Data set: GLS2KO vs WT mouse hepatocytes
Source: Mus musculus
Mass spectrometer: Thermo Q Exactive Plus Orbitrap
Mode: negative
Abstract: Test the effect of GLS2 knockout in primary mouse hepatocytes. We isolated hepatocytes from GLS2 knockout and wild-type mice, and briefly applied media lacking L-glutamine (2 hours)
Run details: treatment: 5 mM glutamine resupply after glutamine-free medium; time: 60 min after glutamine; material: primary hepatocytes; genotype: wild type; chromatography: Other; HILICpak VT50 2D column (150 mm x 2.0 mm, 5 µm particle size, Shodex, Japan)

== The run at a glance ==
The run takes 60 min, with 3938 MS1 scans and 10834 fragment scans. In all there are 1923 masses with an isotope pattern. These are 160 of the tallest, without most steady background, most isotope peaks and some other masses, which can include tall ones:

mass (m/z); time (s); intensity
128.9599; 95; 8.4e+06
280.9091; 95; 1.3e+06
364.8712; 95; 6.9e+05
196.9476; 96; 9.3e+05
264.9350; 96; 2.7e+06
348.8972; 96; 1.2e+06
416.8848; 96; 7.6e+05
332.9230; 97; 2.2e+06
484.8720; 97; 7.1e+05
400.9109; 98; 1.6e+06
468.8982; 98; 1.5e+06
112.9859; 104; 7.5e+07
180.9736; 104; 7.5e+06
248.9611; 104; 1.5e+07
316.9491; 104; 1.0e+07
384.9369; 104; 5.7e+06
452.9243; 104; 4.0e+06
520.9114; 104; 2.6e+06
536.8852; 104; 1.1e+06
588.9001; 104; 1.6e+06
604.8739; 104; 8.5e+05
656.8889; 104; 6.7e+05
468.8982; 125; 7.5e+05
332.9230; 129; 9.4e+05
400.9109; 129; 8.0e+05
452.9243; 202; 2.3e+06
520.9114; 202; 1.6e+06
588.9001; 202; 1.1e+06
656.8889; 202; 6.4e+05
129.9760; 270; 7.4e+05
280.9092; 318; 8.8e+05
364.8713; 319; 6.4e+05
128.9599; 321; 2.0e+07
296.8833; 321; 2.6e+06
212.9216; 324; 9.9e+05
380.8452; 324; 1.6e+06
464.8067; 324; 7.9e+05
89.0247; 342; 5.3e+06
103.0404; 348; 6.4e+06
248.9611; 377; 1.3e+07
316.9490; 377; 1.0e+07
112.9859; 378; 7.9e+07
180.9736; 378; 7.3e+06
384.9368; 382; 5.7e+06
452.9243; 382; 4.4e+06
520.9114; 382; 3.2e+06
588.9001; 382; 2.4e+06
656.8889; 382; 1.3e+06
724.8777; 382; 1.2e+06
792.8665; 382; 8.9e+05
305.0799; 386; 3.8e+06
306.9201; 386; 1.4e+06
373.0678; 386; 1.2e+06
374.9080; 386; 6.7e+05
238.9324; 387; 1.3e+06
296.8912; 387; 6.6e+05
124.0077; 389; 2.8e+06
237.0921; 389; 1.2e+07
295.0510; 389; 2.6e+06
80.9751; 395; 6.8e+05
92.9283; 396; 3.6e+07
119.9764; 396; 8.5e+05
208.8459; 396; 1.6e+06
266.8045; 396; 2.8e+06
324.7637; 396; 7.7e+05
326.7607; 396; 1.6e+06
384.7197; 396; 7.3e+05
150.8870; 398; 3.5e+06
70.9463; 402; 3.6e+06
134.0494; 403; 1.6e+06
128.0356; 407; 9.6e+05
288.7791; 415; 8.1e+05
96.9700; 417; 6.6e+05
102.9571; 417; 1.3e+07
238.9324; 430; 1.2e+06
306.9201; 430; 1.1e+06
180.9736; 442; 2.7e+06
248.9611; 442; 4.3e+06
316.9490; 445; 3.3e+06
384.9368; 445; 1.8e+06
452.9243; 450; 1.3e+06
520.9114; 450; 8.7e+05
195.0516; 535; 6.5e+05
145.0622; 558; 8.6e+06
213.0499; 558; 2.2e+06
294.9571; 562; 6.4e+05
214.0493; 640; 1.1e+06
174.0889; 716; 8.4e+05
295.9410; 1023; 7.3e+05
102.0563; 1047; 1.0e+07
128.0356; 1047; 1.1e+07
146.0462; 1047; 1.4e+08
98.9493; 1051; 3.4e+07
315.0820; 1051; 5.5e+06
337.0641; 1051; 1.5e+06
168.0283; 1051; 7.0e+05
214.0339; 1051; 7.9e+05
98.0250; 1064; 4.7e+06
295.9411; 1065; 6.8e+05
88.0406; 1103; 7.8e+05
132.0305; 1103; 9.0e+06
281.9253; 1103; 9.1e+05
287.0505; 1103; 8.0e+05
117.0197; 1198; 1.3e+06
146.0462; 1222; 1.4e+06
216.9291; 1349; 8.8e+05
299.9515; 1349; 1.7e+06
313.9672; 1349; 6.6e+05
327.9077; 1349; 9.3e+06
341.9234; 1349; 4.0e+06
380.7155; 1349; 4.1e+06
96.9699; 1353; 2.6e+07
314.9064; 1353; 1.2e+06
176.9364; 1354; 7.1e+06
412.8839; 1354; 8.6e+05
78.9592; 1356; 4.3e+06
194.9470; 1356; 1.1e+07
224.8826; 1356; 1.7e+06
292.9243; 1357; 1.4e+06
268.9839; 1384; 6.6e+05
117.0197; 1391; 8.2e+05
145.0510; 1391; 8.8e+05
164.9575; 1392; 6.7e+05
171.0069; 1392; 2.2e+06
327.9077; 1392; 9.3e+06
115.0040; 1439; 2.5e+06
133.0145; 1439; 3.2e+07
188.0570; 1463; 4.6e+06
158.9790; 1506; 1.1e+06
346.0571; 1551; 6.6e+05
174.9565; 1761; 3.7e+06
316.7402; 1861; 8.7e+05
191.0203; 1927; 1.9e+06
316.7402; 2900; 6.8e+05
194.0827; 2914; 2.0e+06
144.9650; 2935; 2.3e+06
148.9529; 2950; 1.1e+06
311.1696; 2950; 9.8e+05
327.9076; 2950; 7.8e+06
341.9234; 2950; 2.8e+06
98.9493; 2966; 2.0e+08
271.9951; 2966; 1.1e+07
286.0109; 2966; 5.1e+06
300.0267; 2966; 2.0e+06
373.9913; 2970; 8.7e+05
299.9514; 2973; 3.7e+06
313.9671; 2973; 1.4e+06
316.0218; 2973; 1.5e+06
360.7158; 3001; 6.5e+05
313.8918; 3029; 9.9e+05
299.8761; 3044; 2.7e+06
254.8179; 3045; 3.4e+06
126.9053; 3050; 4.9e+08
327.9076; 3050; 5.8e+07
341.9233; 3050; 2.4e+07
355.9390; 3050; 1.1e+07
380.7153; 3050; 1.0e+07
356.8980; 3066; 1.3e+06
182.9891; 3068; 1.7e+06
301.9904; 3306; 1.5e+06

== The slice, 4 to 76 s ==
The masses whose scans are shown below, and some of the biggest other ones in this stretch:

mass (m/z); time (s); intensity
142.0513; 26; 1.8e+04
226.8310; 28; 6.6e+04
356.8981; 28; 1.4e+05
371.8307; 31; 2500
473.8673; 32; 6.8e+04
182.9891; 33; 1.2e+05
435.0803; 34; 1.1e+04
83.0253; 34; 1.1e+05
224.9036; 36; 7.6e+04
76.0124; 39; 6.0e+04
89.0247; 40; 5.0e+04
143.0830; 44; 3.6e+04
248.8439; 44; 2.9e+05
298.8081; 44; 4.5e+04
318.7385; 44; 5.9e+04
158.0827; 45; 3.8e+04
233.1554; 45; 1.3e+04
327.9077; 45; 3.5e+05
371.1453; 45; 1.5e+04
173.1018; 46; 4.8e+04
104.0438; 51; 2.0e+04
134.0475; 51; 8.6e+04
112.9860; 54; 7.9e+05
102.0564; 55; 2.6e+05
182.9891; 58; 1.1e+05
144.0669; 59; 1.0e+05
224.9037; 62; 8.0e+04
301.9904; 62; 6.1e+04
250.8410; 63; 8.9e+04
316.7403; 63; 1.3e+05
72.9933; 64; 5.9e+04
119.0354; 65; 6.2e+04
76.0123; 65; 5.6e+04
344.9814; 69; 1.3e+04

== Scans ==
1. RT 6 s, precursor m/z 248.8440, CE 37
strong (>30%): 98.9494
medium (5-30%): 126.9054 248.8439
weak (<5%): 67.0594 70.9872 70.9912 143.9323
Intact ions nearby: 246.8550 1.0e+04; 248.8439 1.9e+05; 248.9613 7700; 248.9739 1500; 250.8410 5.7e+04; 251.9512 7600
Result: Reads as inorganic or metal-containing ion. This scan alone may not settle the call. Estimated probability 0.78.

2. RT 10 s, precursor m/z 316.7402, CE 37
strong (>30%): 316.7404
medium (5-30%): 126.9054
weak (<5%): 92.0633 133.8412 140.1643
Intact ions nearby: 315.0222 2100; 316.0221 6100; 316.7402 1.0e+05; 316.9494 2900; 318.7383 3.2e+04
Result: Reads as inorganic or metal-containing ion. Estimated probability 0.65.

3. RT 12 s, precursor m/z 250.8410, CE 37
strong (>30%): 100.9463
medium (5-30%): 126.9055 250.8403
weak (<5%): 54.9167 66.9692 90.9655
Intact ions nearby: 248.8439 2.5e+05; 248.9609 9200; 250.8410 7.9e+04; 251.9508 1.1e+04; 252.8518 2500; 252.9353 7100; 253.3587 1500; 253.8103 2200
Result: Reads as inorganic or metal-containing ion. Estimated probability 0.65.

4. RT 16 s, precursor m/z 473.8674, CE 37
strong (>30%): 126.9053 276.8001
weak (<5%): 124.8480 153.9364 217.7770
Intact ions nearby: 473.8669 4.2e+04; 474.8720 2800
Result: Reads as inorganic or metal-containing ion. Estimated probability 0.65.

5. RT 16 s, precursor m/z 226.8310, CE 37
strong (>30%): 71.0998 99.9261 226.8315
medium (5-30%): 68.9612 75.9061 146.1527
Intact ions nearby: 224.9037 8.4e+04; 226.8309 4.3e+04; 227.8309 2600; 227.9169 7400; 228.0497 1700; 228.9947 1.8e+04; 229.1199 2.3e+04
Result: Reads as inorganic or metal-containing ion. Estimated probability 0.65.

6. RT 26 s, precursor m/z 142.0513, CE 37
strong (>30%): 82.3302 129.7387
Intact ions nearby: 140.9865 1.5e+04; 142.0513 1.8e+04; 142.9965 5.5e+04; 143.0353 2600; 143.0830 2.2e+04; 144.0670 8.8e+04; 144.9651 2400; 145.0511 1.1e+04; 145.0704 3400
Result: Best ion formula, uncertain: C6H8NO3-. This ion alone may not settle the call. Much of the strong signal is not assigned to this ion.

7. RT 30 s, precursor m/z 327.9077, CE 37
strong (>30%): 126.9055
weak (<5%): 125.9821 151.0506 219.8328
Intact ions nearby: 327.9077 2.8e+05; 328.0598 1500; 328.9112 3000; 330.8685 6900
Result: Reads as inorganic or metal-containing ion. Estimated probability 0.65.

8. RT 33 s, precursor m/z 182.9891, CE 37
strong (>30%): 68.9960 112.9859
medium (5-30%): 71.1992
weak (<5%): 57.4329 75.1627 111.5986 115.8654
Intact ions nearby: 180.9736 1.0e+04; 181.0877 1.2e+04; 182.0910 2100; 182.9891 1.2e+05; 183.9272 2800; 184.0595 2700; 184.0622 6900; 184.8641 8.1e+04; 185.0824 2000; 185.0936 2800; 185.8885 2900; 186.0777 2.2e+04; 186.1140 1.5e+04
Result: Ion formula C3HF6O2-; adduct and structure open. Estimated probability 0.97.
Fragment ions:
- m/z 68.9960 CF3- loss of C2HF3O2
- m/z 112.9859 C2F3O2- loss of CHF3

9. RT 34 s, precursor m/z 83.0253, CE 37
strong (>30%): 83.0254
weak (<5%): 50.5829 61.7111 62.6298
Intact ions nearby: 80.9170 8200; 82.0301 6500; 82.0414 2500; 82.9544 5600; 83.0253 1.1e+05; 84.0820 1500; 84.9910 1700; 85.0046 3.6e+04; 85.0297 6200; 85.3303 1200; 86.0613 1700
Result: Best ion formula, uncertain: C3H3N2O-. This scan alone may not settle the call.

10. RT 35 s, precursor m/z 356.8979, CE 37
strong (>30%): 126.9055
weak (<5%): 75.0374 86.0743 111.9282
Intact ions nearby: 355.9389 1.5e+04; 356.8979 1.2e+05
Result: Reads as inorganic or metal-containing ion. Estimated probability 0.65.

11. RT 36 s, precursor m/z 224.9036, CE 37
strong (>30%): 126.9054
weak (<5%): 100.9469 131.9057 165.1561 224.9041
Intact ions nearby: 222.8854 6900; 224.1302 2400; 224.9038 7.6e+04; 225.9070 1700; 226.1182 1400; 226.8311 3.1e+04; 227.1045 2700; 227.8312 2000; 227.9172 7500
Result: Reads as inorganic or metal-containing ion. Estimated probability 0.65.

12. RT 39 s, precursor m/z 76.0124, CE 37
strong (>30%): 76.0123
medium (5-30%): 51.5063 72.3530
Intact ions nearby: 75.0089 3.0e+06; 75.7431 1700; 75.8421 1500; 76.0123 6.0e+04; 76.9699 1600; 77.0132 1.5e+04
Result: Ion formula C2H3O3-; adduct and structure open. The selected precursor is its M+1 isotope peak.

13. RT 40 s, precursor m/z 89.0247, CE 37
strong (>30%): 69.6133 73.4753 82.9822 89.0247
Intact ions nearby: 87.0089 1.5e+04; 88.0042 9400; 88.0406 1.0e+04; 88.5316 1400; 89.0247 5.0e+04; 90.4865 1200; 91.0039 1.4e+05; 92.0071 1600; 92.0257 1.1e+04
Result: Ion formula C3H5O3-; adduct and structure open. This scan alone may not settle the call. Much of the strong signal is not assigned to this ion.

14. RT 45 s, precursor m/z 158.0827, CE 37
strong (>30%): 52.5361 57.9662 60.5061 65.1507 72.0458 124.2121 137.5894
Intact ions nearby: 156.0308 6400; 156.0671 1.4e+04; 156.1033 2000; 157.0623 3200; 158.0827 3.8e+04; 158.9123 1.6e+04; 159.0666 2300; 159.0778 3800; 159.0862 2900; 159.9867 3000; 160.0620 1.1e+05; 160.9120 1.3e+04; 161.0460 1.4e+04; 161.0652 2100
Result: Ion formula C7H12NO3-; adduct and structure open. This scan alone may not settle the call. Much of the strong signal is not assigned to this ion.

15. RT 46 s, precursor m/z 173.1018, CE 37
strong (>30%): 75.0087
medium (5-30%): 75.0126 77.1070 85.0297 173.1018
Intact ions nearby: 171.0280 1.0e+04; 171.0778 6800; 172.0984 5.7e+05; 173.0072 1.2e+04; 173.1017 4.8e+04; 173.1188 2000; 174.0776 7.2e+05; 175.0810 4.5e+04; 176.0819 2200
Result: C8H14NO3-; most likely C8H15NO3 as [M-H]-. No structure assigned. The selected precursor is its M+1 isotope peak. Estimated probability 0.92.

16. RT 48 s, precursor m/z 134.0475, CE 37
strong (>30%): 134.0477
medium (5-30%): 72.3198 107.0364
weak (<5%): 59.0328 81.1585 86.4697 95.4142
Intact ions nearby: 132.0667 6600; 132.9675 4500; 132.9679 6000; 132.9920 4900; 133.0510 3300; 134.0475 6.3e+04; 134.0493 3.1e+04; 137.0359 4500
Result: Ion formula C5H4N5-; adduct and structure open. This scan alone may not settle the call. Estimated probability 0.98.
Fragment ions:
- m/z 107.0364 C4H3N4- loss of HCN
- m/z 134.0477 C5H4N5- precursor

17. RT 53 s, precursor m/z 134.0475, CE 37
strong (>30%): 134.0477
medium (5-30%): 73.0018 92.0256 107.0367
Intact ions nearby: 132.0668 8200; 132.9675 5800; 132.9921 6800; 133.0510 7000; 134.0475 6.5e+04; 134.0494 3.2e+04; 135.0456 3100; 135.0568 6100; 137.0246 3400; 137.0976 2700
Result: Ion formula C5H4N5-; adduct and structure open. Estimated probability 1.00.
Fragment ions:
- m/z 92.0256 C4H2N3- loss of CH2N2
- m/z 107.0367 C4H3N4- loss of HCN
- m/z 134.0477 C5H4N5- precursor

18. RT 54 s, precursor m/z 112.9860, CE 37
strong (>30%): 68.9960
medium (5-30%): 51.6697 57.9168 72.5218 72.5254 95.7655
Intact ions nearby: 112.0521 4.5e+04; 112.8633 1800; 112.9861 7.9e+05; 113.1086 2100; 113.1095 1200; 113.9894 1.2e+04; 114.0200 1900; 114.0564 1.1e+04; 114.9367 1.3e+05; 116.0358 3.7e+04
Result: C2F3O2-; most likely C2HF3O2 as [M-H]-. No structure assigned. This scan alone may not settle the call. Estimated probability 0.91.
Structure candidates for C2HF3O2 [M-H]-, most likely first:
- Trifluoroacetic acid, O=C(O)C(F)(F)F 0.43
- 2,2-difluoro-2-hydroxyacetyl fluoride, O=C(F)C(O)(F)F 0.07
- 3,3,4-trifluorodioxetane, FC1OOC1(F)F 0.03
- something else 0.47
Fragment ions:
- m/z 68.9960 CF3- loss of CO2

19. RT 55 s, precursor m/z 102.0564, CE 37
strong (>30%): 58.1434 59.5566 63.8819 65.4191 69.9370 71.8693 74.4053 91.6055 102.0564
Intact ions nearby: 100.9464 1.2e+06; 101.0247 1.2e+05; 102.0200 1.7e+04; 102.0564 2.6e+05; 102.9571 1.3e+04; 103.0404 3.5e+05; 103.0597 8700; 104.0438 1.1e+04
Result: Ion formula C4H8NO2-; adduct and structure open. Possibly formed in the source. Much of the strong signal is not assigned to this ion.

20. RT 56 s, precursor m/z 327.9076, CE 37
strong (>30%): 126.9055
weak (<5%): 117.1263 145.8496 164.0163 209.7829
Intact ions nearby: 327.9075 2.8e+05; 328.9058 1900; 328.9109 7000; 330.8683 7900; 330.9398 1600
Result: Reads as inorganic or metal-containing ion. Estimated probability 0.65.

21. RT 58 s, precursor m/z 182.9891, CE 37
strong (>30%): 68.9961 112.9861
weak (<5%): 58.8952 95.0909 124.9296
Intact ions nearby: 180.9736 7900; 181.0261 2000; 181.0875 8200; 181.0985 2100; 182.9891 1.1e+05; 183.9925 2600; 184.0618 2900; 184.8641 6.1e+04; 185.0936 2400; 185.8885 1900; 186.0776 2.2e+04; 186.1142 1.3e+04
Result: Ion formula C3HF6O2-; adduct and structure open. Estimated probability 1.00.
Fragment ions:
- m/z 68.9961 CF3- loss of C2HF3O2
- m/z 112.9861 C2F3O2- loss of CHF3

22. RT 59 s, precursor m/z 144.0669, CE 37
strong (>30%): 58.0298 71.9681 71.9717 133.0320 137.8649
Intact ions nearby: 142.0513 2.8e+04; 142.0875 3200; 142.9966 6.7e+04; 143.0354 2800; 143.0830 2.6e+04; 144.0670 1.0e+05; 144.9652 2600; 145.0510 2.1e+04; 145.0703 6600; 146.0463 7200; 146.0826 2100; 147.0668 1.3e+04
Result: C6H10NO3-; most likely C6H11NO3 as [M-H]-. No structure assigned. Much of the strong signal is not assigned to this ion.

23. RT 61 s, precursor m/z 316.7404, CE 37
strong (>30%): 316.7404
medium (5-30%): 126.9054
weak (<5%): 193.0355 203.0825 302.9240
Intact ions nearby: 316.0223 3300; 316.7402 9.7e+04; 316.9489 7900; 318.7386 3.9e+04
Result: Reads as inorganic or metal-containing ion. Estimated probability 0.65.

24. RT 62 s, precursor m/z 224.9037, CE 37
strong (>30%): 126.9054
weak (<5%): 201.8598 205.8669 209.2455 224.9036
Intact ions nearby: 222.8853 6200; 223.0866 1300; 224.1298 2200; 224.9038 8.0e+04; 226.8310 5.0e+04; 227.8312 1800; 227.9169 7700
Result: Reads as inorganic or metal-containing ion. Estimated probability 0.65.

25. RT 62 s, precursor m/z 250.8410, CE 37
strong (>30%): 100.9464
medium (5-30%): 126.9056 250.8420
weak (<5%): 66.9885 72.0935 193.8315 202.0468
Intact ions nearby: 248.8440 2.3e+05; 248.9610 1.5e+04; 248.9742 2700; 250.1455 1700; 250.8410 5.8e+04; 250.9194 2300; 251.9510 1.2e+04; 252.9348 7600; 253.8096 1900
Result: Reads as inorganic or metal-containing ion. Estimated probability 0.65.

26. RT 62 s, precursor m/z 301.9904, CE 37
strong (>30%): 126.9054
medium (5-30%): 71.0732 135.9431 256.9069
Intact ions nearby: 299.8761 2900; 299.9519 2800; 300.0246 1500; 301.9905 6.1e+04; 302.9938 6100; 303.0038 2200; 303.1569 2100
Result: Reads as inorganic or metal-containing ion. Estimated probability 0.65.

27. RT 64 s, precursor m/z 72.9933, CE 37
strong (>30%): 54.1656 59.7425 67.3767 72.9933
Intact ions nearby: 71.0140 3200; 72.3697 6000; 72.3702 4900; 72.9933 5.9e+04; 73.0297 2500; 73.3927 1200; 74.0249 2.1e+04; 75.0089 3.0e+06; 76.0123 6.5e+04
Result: Ion formula C2HO3-; adduct and structure open. Possibly formed in the source.

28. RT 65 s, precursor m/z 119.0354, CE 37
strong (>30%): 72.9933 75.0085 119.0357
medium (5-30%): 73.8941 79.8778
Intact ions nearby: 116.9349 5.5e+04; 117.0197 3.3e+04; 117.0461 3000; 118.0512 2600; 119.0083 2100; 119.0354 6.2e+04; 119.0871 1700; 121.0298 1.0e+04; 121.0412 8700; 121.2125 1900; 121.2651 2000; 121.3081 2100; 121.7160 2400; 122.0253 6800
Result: Ion formula C4H7O4-; adduct and structure open. Estimated probability 1.00.
Fragment ions:
- m/z 72.9933 C2HO3- loss of C2H6O
- m/z 75.0085 C2H3O3- loss of C2H4O
- m/z 119.0357 C4H7O4- precursor

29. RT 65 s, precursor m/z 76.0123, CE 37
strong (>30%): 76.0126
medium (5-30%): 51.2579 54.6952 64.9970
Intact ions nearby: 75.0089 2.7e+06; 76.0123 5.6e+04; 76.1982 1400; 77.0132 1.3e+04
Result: Ion formula C2H3O3-; adduct and structure open. The selected precursor is its M+1 isotope peak.

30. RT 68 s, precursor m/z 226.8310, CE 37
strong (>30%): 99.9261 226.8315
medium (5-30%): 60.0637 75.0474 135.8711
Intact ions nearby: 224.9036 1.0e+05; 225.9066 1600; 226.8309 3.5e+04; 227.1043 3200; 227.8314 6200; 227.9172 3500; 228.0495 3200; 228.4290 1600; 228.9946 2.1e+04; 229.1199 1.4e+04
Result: Reads as inorganic or metal-containing ion. Estimated probability 0.65.

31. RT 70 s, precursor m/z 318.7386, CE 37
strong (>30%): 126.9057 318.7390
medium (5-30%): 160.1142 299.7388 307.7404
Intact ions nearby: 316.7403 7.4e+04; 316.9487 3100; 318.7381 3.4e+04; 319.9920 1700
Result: Reads as inorganic or metal-containing ion. Estimated probability 0.65.

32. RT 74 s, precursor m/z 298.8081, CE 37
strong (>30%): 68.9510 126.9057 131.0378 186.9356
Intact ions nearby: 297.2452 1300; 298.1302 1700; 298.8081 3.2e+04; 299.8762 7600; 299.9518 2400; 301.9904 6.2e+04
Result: Reads as inorganic or metal-containing ion. Estimated probability 0.65.

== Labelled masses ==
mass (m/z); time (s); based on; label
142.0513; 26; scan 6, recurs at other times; tentatively C6H8NO3- (the spectrum may be mixed) (perhaps background, or a peak's tail)
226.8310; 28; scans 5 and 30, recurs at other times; probably an inorganic or metal-containing ion (perhaps background, or a peak's tail)
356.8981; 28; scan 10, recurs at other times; probably an inorganic or metal-containing ion (perhaps background, or a peak's tail)
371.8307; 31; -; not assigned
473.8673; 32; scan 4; probably an inorganic or metal-containing ion
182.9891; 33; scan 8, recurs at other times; C3HF6O2- (perhaps background, or a peak's tail)
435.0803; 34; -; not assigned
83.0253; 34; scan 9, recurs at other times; tentatively C3H3N2O- (perhaps background, or a peak's tail)
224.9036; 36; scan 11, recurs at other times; probably an inorganic or metal-containing ion (perhaps background, or a peak's tail)
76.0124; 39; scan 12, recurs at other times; perhaps an isotope peak of C2H3O3- (perhaps background, or a peak's tail)
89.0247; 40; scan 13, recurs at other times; probably C3H5O3- (the spectrum may be mixed) (perhaps background, or a peak's tail)
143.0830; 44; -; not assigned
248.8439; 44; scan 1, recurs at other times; probably an inorganic or metal-containing ion (perhaps background, or a peak's tail)
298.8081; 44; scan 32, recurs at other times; probably an inorganic or metal-containing ion (perhaps background, or a peak's tail)
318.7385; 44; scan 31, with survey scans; probably an isotope peak of 316.7403
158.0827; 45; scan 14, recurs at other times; probably C7H12NO3- (the spectrum may be mixed) (perhaps background, or a peak's tail)
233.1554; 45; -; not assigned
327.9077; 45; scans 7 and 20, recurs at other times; probably an inorganic or metal-containing ion (perhaps background, or a peak's tail)
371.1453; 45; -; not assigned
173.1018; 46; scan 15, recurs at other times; perhaps an isotope peak of C8H14NO3- (perhaps background, or a peak's tail)
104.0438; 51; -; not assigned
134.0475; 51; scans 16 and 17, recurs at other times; probably C5H4N5- (perhaps background, or a peak's tail)
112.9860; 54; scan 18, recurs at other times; probably C2HF3O2 [M-H]- (perhaps background, or a peak's tail)
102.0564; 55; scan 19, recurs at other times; probably C4H8NO2- (the spectrum may be mixed) (perhaps background, or a peak's tail)
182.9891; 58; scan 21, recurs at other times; C3HF6O2- (perhaps background, or a peak's tail)
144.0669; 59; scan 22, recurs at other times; probably C6H11NO3 [M-H]- (the spectrum may be mixed) (perhaps background, or a peak's tail)
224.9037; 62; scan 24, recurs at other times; probably an inorganic or metal-containing ion (perhaps background, or a peak's tail)
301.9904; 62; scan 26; probably an inorganic or metal-containing ion
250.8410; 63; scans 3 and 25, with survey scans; probably an isotope peak of 248.8439
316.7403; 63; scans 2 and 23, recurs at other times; probably an inorganic or metal-containing ion (perhaps background, or a peak's tail)
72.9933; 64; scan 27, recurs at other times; probably C2HO3- (perhaps background, or a peak's tail)
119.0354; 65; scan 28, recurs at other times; C4H7O4- (perhaps background, or a peak's tail)
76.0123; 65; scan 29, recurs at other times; perhaps an isotope peak of C2H3O3- (perhaps background, or a peak's tail)
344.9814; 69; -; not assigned